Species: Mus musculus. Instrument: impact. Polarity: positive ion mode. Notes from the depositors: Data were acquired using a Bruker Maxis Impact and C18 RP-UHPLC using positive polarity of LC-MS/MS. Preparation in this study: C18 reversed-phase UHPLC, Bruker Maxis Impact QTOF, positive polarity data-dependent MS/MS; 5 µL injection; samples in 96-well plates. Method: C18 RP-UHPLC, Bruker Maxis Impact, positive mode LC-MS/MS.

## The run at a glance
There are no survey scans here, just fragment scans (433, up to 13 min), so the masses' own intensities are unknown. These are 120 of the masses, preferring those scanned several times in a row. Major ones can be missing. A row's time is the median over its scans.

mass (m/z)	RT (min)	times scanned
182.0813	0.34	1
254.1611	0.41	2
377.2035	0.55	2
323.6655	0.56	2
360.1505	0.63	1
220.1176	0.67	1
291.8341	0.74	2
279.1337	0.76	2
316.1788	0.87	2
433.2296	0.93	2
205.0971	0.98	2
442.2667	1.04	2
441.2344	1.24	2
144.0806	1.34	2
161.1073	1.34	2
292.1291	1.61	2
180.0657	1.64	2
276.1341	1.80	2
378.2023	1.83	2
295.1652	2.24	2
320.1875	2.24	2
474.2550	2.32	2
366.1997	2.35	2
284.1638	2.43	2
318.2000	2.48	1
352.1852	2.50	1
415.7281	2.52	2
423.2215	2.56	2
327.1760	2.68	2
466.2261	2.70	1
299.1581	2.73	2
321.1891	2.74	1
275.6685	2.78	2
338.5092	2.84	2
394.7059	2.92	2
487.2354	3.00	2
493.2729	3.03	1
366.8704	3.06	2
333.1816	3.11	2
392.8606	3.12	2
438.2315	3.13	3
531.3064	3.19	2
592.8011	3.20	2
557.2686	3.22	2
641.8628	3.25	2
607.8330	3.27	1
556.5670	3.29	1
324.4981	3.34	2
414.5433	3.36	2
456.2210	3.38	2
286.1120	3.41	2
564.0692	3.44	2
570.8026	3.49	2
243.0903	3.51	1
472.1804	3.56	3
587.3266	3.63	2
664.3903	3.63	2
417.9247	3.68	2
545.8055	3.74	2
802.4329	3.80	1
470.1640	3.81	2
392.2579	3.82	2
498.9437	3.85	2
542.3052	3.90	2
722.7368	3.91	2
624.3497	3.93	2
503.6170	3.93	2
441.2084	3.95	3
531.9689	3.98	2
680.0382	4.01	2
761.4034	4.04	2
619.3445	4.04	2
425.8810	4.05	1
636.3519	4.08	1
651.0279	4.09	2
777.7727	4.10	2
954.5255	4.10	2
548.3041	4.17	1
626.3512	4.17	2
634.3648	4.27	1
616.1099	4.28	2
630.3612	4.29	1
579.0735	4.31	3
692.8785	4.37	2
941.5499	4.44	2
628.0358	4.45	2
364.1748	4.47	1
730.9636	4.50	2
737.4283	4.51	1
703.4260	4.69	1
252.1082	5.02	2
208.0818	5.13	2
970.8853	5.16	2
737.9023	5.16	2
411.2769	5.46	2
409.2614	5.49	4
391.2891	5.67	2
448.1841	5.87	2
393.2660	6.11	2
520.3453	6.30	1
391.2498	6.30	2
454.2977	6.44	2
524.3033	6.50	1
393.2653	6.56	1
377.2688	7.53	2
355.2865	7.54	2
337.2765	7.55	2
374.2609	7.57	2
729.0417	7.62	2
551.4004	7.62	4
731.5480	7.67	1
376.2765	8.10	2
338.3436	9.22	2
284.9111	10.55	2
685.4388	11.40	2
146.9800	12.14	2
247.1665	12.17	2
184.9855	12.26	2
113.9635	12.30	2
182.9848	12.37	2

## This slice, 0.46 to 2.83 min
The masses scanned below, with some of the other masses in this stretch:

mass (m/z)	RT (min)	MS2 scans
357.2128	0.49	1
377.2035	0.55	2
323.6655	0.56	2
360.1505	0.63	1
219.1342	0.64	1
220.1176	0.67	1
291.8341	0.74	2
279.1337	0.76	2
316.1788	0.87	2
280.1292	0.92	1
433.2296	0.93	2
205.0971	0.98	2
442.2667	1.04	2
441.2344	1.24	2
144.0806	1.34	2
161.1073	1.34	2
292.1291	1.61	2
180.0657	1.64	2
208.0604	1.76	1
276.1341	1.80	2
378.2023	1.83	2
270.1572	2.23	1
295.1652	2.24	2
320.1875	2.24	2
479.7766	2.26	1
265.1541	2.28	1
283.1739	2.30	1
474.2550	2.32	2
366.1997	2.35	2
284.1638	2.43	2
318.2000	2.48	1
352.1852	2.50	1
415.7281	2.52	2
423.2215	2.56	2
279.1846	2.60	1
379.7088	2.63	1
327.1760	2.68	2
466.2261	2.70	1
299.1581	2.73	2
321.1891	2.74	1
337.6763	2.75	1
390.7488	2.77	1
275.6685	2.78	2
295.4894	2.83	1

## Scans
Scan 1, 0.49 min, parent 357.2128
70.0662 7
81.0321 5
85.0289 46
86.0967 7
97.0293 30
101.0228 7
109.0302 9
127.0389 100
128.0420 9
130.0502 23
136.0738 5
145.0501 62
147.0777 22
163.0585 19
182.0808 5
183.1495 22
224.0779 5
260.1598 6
C16H29N4O5+; most likely C16H28N4O5 as [M+H]+. No structure assigned. This scan alone may not settle the call. (p = 0.73).
Fragment ions:
70.0662: C4H8N+
85.0289: C4H5O2+
86.0967: C5H12N+
97.0293: C5H5O2+
101.0228: C4H5O3+
109.0302: C6H5O2+
127.0389: C6H7O3+
130.0502: C5H8NO3+
147.0777: C5H11N2O3+
182.0808: C9H12NO3+
183.1495: C10H19N2O+
260.1598: C11H22N3O4+
Possible structures for C16H28N4O5 [M+H]+ (probability):
CC(N)C(=O)N1CCCC1C(=O)NC(C(=O)NC(C)C(=O)O)C(C)C (in silico): 0.14
not listed: 0.86

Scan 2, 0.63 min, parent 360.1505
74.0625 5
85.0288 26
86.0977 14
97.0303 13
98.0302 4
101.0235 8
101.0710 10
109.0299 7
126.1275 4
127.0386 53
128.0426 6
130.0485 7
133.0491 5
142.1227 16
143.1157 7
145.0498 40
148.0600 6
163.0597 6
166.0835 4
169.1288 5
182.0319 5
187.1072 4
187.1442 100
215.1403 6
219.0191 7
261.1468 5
The ion is C12H26NO11+. (p = 0.99).
Fragment ions:
85.0288: C4H5O2+
97.0303: C5H5O2+
101.0235: C4H5O3+
109.0299: C6H5O2+
127.0386: C6H7O3+
133.0491: C5H9O4+
145.0498: C6H9O4+
163.0597: C6H11O5+
182.0319: C4H8NO7+

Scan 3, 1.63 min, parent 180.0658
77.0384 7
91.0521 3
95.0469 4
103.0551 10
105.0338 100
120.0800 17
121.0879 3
[M+H]+ of C9H9NO3, probably Hippuric acid, O=C(O)CNC(=O)c1ccccc1. (p = 0.75). Likely class: Benzene and substituted derivatives.
Fragment ions:
77.0384: C6H5+ phenyl
103.0551: C8H7+
105.0338: C7H5O+ benzoyl
Possible structures for C9H9NO3 [M+H]+ (probability):
Hippuric acid, O=C(O)CNC(=O)c1ccccc1: 0.75
not listed: 0.25

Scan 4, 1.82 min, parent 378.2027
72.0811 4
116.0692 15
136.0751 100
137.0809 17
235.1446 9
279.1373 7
[M+H]+ of C19H27N3O5; probably Tyr-Val-Pro, CC(C)C(NC(=O)C(N)Cc1ccc(O)cc1)C(=O)N1CCCC1C(=O)O or a near isomer. (p = 0.78). Likely class: Carboxylic acids and derivatives.
Fragment ions:
116.0692: C5H10NO2+
136.0751: C8H10NO+
235.1446: C13H19N2O2+

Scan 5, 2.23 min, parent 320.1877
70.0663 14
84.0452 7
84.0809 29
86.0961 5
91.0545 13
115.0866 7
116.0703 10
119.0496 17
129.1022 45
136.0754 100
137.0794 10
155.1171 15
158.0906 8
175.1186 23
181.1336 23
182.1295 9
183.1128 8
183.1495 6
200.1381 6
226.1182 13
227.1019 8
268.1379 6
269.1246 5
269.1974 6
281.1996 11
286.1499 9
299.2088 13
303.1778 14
Small ions: 116.0703 C5H10NO2+, 115.0866 C5H11N2O+, 84.0809 C5H10N+, 84.0452 C4H6NO+, 70.0663 C4H8N+. Formula: undetermined. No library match.

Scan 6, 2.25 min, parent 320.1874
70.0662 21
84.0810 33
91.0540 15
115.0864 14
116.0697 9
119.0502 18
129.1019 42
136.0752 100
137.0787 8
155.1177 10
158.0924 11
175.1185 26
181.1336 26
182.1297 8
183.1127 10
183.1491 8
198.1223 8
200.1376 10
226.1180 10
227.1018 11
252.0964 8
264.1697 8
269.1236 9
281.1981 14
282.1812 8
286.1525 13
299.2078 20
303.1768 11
Small ions: 116.0697 C5H10NO2+, 115.0864 C5H11N2O+, 84.0810 C5H10N+, 70.0662 C4H8N+. Formula: undetermined. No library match.

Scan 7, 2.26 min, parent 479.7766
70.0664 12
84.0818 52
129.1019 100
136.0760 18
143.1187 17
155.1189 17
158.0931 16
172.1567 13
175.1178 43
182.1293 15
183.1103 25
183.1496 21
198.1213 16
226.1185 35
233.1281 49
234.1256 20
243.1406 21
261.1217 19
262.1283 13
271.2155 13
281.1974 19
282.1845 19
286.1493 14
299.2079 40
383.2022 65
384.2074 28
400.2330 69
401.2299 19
Small ions: 84.0818 C5H10N+, 70.0664 C4H8N+. Formula: undetermined. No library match.

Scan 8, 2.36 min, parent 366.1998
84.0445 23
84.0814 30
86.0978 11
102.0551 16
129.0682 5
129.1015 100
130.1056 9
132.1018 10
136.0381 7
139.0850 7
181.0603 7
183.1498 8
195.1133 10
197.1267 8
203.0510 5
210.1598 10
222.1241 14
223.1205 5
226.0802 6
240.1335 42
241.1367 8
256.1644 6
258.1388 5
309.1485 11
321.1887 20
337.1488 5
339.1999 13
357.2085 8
Small ions: 102.0551 C4H8NO2+, 86.0978 C5H12N+, 84.0814 C5H10N+. Formula: undetermined. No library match.

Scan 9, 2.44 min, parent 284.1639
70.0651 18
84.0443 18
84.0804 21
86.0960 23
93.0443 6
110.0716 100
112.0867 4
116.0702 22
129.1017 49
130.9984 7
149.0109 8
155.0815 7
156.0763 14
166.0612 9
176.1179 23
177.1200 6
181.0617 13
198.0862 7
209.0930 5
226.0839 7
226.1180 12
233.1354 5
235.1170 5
Small ions: 116.0702 C5H10NO2+, 86.0960 C5H12N+, 84.0804 C5H10N+, 70.0651 C4H8N+. Formula: undetermined. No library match.

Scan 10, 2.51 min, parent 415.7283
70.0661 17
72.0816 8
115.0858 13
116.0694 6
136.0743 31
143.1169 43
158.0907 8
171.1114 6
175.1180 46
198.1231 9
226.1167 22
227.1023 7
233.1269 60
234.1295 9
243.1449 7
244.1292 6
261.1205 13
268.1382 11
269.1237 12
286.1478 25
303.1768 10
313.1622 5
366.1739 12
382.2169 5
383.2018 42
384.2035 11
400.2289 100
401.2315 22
Small ions: 116.0694 C5H10NO2+, 115.0858 C5H11N2O+, 72.0816 C4H10N+, 70.0661 C4H8N+. Formula: undetermined. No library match.

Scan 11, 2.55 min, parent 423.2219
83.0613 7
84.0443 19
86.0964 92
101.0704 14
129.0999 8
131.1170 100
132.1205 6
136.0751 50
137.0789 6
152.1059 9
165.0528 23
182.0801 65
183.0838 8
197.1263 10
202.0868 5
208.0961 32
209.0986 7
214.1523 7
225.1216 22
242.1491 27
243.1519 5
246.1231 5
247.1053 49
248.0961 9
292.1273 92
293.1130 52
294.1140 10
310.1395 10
Tentatively Leu-Gln-Tyr, CC(C)CC(N)C(=O)NC(CCC(N)=O)C(=O)NC(Cc1ccc(O)cc1)C(=O)O or a related isomer (C20H30N4O6, [M+H]+). (p = 0.52). Likely class: Polypeptides.
Fragment ions:
83.0613: C4H7N2+
84.0443: C4H6NO+
86.0964: C5H12N+
101.0704: C4H9N2O+
131.1170: C6H15N2O+
136.0751: C8H10NO+
202.0868: C12H12NO2+
208.0961: C11H14NO3+
242.1491: C11H20N3O3+
246.1231: C13H16N3O2+
292.1273: C14H18N3O4+
293.1130: C14H17N2O5+
310.1395: C14H20N3O5+
Possible structures for C20H30N4O6 [M+H]+ (probability):
Leu-Gln-Tyr, CC(C)CC(N)C(=O)NC(CCC(N)=O)C(=O)NC(Cc1ccc(O)cc1)C(=O)O: 0.41
Ile-Gln-Tyr, CCC(C)C(N)C(=O)NC(CCC(N)=O)C(=O)NC(Cc1ccc(O)cc1)C(=O)O: 0.16
not listed: 0.43

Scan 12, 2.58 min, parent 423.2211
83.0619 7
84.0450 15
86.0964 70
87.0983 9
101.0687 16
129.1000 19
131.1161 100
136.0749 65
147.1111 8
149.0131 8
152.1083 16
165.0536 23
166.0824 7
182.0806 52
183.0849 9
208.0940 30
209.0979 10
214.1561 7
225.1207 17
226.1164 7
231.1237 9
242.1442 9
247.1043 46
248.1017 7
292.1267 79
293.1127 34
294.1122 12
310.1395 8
Tentatively Leu-Gln-Tyr, CC(C)CC(N)C(=O)NC(CCC(N)=O)C(=O)NC(Cc1ccc(O)cc1)C(=O)O or a related isomer (C20H30N4O6, [M+H]+). (p = 0.52). Likely class: Polypeptides.
Fragment ions:
83.0619: C4H7N2+
84.0450: C4H6NO+
86.0964: C5H12N+
131.1161: C6H15N2O+
136.0749: C8H10NO+
147.1111: C6H15N2O2+
152.1083: C9H14NO+
166.0824: C4H12N3O4+
182.0806: C9H12NO3+
208.0940: C6H14N3O5+
214.1561: C10H20N3O2+
225.1207: C6H17N4O5+
247.1043: C8H15N4O5+
248.1017: C12H14N3O3+
292.1267: C14H18N3O4+
293.1127: C14H17N2O5+
310.1395: C14H20N3O5+
Possible structures for C20H30N4O6 [M+H]+ (probability):
Leu-Gln-Tyr, CC(C)CC(N)C(=O)NC(CCC(N)=O)C(=O)NC(Cc1ccc(O)cc1)C(=O)O: 0.41
Ile-Gln-Tyr, CCC(C)C(N)C(=O)NC(CCC(N)=O)C(=O)NC(Cc1ccc(O)cc1)C(=O)O: 0.16
not listed: 0.43

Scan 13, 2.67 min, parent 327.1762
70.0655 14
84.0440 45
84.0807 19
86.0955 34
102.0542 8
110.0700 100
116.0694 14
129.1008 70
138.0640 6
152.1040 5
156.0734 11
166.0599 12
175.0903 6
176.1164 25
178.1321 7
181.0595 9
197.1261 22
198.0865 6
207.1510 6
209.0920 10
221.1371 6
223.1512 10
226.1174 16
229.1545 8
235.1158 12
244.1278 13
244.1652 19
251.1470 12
Small ions: 116.0694 C5H10NO2+, 102.0542 C4H8NO2+, 86.0955 C5H12N+, 84.0807 C5H10N+, 70.0655 C4H8N+. Formula: undetermined. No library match.

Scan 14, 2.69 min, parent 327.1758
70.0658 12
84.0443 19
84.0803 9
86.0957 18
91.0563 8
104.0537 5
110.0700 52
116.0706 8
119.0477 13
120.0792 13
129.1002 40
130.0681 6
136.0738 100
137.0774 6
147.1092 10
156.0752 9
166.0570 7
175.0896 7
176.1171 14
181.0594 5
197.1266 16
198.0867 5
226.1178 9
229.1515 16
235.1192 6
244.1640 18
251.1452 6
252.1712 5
Small ions: 116.0706 C5H10NO2+, 86.0957 C5H12N+, 84.0803 C5H10N+, 70.0658 C4H8N+. Formula: undetermined. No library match.

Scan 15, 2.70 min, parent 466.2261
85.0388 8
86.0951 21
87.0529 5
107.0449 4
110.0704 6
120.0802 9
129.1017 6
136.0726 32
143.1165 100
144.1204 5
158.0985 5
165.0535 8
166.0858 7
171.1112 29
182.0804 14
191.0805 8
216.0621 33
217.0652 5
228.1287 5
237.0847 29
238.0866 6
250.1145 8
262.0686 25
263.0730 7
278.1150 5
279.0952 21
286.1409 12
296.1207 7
C21H32N5O7+; most likely C21H31N5O7 as [M+H]+. No structure assigned. (p = 0.83). Likely class: Polypeptides. This scan alone may not settle the call.
Fragment ions:
85.0388: C3H5N2O+
86.0951: C5H12N+
107.0449: C2H7N2O3+
110.0704: C5H8N3+
120.0802: C8H10N+
129.1017: C6H13N2O+
136.0726: C3H10N3O3+
166.0858: C9H12NO2+
182.0804: C9H12NO3+
191.0805: C10H11N2O2+
216.0621: C7H10N3O5+
228.1287: C5H18N5O5+
250.1145: C7H16N5O5+
296.1207: C8H18N5O7+
Possible structures for C21H31N5O7 [M+H]+ (probability):
CC(C)CC(NC(=O)CN)C(=O)NC(CC(N)=O)C(=O)NC(Cc1ccc(O)cc1)C(=O)O (in silico): 0.14
CCC(C)C(NC(=O)CN)C(=O)NC(CC(N)=O)C(=O)NC(Cc1ccc(O)cc1)C(=O)O (in silico): 0.03
not listed: 0.83

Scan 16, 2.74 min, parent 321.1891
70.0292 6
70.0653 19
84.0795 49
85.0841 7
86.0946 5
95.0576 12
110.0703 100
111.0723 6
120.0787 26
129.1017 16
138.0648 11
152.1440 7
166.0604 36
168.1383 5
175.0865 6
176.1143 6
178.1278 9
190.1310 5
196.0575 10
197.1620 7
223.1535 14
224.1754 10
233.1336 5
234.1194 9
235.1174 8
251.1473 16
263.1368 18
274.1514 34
Small ions: 152.1440 C10H18N+, 84.0795 C5H10N+, 70.0653 C4H8N+, 70.0292 C3H4NO+. Formula: undetermined. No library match.

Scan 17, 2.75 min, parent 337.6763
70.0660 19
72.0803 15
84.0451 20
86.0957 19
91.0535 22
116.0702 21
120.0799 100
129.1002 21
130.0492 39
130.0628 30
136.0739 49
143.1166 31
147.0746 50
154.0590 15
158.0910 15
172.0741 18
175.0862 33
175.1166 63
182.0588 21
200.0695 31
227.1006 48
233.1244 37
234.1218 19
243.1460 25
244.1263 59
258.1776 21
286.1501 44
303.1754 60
Small ions: 116.0702 C5H10NO2+, 86.0957 C5H12N+, 84.0451 C4H6NO+, 72.0803 C4H10N+, 70.0660 C4H8N+. Formula: undetermined. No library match.

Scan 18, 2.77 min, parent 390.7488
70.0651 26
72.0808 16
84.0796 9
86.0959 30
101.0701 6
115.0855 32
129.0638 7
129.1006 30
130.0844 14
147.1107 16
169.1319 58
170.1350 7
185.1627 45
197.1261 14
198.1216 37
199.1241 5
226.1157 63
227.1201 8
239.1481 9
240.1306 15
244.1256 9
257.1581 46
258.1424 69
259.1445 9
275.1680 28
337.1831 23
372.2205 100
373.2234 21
Small ions: 115.0855 C5H11N2O+, 101.0701 C4H9N2O+, 86.0959 C5H12N+, 84.0796 C5H10N+, 72.0808 C4H10N+, 70.0651 C4H8N+. Formula: undetermined. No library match.

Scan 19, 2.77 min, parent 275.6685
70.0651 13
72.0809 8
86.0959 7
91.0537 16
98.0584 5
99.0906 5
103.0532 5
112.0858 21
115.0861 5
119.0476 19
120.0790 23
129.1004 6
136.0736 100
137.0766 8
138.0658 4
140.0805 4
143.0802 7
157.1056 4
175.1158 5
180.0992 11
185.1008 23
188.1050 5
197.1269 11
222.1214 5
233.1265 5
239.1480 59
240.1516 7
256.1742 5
Small ions: 72.0809 C4H10N+, 70.0651 C4H8N+. Formula: undetermined. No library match.

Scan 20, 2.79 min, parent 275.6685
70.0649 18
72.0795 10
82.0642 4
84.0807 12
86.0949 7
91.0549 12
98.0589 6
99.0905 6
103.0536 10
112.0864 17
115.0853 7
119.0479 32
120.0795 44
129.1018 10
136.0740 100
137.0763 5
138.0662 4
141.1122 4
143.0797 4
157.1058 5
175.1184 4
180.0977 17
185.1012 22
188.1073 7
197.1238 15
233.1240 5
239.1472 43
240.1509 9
Small ions: 72.0795 C4H10N+, 70.0649 C4H8N+. Formula: undetermined. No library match.

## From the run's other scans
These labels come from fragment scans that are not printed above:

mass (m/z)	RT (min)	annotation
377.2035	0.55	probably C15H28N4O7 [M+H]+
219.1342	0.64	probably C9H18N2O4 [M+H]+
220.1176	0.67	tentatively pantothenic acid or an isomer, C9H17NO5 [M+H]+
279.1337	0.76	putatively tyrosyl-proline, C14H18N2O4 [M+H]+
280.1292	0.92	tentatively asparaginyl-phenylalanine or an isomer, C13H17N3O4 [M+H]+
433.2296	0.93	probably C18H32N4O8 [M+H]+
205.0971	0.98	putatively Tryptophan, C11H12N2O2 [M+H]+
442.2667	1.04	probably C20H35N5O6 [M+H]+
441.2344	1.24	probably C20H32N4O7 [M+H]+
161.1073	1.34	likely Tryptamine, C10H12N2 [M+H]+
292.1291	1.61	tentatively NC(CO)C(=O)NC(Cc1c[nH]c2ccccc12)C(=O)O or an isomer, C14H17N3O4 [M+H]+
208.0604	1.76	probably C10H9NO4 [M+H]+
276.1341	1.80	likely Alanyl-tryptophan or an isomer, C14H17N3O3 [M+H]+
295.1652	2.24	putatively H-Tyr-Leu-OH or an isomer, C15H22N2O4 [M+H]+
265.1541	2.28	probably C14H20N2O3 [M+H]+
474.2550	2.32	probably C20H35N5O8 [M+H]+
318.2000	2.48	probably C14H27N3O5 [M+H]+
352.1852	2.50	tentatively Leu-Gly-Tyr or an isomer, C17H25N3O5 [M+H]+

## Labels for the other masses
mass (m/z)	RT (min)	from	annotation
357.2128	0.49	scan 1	probably C16H28N4O5 [M+H]+
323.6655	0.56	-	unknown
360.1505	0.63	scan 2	C12H26NO11+
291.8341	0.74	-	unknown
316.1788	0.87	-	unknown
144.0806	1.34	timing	probably [M+H-NH3]+ of the molecule that gives 161.1073 (likely Tryptamine)
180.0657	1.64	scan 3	likely Hippuric acid, C9H9NO3 [M+H]+
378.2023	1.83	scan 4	likely Tyr-Val-Pro or an isomer, C19H27N3O5 [M+H]+
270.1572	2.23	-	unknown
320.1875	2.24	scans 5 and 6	unknown
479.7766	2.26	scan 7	unknown
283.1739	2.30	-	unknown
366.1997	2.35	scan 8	unknown
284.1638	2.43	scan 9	unknown
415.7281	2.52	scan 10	unknown
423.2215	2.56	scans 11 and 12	tentatively Leu-Gln-Tyr or an isomer, C20H30N4O6 [M+H]+
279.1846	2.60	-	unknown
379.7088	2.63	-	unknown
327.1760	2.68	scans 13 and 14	unknown
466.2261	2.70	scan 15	probably C21H31N5O7 [M+H]+
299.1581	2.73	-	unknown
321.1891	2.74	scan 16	unknown
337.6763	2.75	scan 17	unknown
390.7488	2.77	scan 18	unknown
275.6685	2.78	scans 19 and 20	unknown
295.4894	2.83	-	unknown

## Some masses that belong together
- At 1.34 min, 2 masses probably come from one molecule, likely Tryptamine (C10H12N2): 161.1073 [M+H]+ and 144.0806 [M+H-NH3]+.